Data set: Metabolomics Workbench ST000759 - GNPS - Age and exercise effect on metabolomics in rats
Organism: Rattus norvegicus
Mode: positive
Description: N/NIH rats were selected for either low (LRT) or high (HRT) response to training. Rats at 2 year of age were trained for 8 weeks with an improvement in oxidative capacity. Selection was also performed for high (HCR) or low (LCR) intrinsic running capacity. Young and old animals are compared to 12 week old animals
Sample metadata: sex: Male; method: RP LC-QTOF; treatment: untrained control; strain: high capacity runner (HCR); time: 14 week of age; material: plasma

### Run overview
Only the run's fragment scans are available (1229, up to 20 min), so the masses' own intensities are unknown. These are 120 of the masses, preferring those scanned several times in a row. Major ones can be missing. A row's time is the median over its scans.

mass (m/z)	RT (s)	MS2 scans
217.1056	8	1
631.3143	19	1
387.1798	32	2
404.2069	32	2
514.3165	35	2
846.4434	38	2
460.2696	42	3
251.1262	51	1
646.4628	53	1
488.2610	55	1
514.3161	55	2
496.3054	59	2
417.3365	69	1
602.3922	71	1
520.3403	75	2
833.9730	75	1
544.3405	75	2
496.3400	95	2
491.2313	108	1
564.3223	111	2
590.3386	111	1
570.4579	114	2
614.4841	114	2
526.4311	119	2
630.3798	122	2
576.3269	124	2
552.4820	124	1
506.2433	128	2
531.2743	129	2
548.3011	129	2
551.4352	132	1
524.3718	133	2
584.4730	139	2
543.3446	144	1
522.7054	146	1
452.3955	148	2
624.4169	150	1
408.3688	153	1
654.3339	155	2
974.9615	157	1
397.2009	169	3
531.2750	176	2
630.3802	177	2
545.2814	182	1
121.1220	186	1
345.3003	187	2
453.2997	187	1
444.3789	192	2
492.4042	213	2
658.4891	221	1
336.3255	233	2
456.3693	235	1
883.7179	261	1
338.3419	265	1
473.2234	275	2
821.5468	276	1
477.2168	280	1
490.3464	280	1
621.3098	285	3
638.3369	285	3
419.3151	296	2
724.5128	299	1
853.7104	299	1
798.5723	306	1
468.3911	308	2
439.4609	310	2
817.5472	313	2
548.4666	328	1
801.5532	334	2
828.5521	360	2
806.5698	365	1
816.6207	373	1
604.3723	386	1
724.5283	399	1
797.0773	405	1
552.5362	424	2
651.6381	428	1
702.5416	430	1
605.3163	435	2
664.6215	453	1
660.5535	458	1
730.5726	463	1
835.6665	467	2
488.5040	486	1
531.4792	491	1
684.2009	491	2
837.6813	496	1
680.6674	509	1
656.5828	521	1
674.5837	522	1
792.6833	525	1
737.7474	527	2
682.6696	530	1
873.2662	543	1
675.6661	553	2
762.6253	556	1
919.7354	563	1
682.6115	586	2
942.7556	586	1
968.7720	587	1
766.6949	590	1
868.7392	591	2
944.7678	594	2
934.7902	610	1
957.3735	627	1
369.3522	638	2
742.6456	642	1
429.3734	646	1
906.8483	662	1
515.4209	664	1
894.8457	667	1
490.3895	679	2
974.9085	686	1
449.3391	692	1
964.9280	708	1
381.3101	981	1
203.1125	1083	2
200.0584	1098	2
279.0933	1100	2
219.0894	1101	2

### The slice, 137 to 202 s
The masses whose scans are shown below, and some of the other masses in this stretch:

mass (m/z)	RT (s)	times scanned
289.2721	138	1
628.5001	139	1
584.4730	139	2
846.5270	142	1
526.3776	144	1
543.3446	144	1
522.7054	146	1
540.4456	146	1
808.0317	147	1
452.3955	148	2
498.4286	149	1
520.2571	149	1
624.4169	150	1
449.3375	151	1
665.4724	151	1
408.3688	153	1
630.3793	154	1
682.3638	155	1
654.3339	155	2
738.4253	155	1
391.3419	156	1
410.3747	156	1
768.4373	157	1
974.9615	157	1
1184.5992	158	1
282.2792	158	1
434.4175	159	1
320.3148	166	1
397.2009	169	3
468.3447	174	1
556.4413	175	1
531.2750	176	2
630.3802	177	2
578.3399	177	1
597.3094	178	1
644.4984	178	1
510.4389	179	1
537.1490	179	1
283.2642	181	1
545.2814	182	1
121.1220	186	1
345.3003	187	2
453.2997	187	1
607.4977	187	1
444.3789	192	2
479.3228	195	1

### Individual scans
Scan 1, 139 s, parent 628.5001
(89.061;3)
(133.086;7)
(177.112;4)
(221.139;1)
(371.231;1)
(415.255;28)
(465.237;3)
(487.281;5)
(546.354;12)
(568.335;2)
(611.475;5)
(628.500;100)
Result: Likely formula C32H66O10 ([M+NH4]+, ion C32H70NO10+). Class: Organooxygen compounds.
Ranked candidates for C32H66O10 [M+NH4]+:
  CCCCCCCCCCCCCCOCCOCCOCCOCCOCCOCCOCCOCCOCCO 44%
  CCCCCCCCCCCCC(C)OCCOCCOCCOCCOCCOCCOCCOCCOCCO (in silico) 3%
  none of these 53%
Fragment ions:
  133.086: C6H13O3+
  177.112: C8H17O4+
  221.139: C10H21O5+
  415.255: C18H39O10+
  611.475: C32H67O10+ (NH3 lost)
  628.500: C32H70NO10+ (precursor)

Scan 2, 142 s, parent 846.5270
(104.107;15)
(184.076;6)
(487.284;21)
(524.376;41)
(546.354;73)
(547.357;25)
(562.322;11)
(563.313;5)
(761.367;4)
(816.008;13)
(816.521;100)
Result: Mass differences fit CH2O to 816.521. Fragments with one fitting formula: 104.107 C5H14NO+.

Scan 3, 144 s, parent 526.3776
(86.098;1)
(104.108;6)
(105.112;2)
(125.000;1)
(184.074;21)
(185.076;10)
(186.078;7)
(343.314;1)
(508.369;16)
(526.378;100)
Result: Mass differences fit H2O to 508.369. Fragments with one fitting formula: 104.108 C5H14NO+.

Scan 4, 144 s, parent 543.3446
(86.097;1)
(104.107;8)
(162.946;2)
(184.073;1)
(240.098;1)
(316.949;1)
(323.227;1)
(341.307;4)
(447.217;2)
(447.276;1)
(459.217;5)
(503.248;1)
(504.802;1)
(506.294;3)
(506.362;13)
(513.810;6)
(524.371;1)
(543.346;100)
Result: Fragments with one fitting formula: 104.107 C5H14NO+, 86.097 C5H12N+.

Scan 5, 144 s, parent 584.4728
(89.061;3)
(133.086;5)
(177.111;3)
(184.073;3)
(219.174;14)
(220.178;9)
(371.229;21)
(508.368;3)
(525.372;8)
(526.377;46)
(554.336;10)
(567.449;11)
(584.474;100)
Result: Tentative composition C30H66NO9+.

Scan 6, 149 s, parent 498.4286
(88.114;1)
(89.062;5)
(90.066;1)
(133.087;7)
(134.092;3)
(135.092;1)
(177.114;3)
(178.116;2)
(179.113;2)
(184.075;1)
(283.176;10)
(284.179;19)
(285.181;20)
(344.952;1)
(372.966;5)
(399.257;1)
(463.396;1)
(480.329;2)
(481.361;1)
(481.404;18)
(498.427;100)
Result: Tentative composition C26H58NO7+. What was isolated is the M+2 isotope of that ion.

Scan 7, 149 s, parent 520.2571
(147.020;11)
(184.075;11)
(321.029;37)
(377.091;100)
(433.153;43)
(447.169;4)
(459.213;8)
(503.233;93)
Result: Mass differences fit NH3 to 503.233.

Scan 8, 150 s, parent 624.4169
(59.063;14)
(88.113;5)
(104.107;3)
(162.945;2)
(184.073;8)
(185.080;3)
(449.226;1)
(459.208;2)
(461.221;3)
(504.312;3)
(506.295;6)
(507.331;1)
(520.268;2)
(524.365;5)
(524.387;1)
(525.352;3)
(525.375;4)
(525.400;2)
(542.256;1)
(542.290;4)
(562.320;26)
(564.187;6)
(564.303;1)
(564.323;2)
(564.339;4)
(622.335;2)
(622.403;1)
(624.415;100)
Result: Fragments with one fitting formula: 104.107 C5H14NO+, 88.113 C5H14N+.

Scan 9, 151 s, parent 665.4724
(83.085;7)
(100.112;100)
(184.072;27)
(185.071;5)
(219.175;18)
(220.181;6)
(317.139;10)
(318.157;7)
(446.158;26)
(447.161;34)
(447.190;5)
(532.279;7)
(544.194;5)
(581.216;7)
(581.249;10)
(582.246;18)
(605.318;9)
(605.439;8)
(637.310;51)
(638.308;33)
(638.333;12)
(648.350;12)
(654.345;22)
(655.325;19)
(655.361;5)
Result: Fragments with one fitting formula: 100.112 C6H14N+, 83.085 C6H11+.

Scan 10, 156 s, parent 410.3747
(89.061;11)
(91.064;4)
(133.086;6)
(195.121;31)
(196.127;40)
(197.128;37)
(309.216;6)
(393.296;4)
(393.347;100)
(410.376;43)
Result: Tentative composition C22H50NO5+. What was isolated is the M+2 isotope of that ion.

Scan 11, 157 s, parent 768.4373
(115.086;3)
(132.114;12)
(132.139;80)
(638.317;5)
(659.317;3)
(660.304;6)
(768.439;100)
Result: Fragments with one fitting formula: 132.139 C7H18NO+, 132.114 C5H14N3O+.

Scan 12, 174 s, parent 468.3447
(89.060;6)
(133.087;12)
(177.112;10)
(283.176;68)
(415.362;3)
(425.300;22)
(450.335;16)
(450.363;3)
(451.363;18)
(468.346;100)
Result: Mass differences fit H2O to 450.335. Fragments with one fitting formula: 89.060 C4H9O2+.

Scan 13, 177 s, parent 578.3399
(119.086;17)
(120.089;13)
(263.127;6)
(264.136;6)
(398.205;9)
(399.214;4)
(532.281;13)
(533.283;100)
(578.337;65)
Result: Mass differences fit C2H7N to 533.283. Fragments with one fitting formula: 119.086 C9H11+.

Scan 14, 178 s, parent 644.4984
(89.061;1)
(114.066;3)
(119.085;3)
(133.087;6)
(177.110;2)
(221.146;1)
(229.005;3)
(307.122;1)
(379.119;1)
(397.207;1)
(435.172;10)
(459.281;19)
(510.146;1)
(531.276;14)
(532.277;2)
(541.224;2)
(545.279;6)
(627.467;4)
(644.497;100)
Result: Tentative composition C32H70NO11+.

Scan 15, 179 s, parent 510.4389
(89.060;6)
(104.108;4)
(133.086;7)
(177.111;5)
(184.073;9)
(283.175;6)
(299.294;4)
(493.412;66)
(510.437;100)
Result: Tentatively CCCCCCCCCCCCCCCOCCOCCOCCOCCOCCOCCO or a related isomer (C27H56O7, [M+NH4]+). Class: Organooxygen compounds.
Fragment ions:
  283.175: C12H27O7+
  493.412: C27H57O7+ (NH3 lost)
  510.437: C27H60NO7+ (precursor)

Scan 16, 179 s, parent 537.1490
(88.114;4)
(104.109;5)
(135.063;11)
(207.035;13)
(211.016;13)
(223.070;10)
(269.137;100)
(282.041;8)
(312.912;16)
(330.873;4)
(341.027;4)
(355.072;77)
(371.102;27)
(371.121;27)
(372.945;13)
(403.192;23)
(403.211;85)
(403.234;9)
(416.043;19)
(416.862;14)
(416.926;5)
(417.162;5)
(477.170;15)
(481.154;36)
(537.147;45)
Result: Likely siloxane background ion. This scan alone may not settle the call.

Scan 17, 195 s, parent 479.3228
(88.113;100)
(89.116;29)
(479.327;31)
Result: Formula candidates: C25H43N4O5+, score 0.17. Fragments with one fitting formula: 88.113 C5H14N+.

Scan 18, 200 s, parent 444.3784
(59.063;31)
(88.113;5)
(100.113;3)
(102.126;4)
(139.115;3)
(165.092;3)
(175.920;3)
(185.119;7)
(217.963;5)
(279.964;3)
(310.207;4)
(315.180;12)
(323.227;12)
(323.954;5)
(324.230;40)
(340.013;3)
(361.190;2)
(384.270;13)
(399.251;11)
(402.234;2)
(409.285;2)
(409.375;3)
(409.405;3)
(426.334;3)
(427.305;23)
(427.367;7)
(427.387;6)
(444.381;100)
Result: Fragments with one fitting formula: 165.092 C10H13O2+, 100.113 C6H14N+, 88.113 C5H14N+.

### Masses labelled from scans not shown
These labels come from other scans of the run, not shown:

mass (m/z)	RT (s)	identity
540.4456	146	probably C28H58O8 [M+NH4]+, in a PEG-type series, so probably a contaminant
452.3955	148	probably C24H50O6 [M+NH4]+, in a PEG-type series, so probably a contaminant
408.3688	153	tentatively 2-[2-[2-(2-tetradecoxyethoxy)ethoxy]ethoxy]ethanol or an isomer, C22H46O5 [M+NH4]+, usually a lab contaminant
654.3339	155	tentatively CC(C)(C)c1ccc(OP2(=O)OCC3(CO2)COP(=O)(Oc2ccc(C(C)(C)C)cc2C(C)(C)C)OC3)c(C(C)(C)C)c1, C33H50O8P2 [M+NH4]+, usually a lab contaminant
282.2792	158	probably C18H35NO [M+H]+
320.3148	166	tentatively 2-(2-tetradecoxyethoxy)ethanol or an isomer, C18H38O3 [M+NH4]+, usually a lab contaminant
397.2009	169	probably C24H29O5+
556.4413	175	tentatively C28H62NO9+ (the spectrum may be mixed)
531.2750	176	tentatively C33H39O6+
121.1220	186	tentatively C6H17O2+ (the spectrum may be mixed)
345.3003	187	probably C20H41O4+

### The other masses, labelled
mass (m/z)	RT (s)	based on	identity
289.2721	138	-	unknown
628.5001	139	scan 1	probably C32H66O10 [M+NH4]+, in a PEG-type series, so probably a contaminant
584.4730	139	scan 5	tentatively C30H66NO9+, in a PEG-type series, so probably a contaminant
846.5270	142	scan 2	unknown
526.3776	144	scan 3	unknown
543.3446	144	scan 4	unknown
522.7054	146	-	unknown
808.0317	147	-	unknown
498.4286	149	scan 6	perhaps an isotope peak of C26H58NO7+
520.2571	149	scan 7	unknown
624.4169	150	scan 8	unknown
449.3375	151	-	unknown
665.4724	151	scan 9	unknown
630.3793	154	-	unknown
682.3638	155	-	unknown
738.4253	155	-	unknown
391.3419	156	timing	probably [M+H]+ of the molecule that gives 408.3688 (C22H46O5), usually a lab contaminant
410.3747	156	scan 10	perhaps an isotope peak of C22H50NO5+
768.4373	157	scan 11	unknown
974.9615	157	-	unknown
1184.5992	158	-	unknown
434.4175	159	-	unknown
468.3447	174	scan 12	unknown
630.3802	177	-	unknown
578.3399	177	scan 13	unknown
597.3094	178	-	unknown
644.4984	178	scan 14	tentatively C32H70NO11+
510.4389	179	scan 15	tentatively CCCCCCCCCCCCCCCOCCOCCOCCOCCOCCOCCO or an isomer, C27H56O7 [M+NH4]+, usually a lab contaminant
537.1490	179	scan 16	probably a siloxane background ion
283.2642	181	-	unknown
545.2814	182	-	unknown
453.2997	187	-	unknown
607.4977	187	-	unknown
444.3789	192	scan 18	unknown
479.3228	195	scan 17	unknown

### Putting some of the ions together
- At 153 s, 2 masses probably come from one molecule, tentatively 2-[2-[2-(2-tetradecoxyethoxy)ethoxy]ethoxy]ethanol or an isomer (C22H46O5), usually a lab contaminant: 408.3688 [M+NH4]+ and 391.3419 [M+H]+.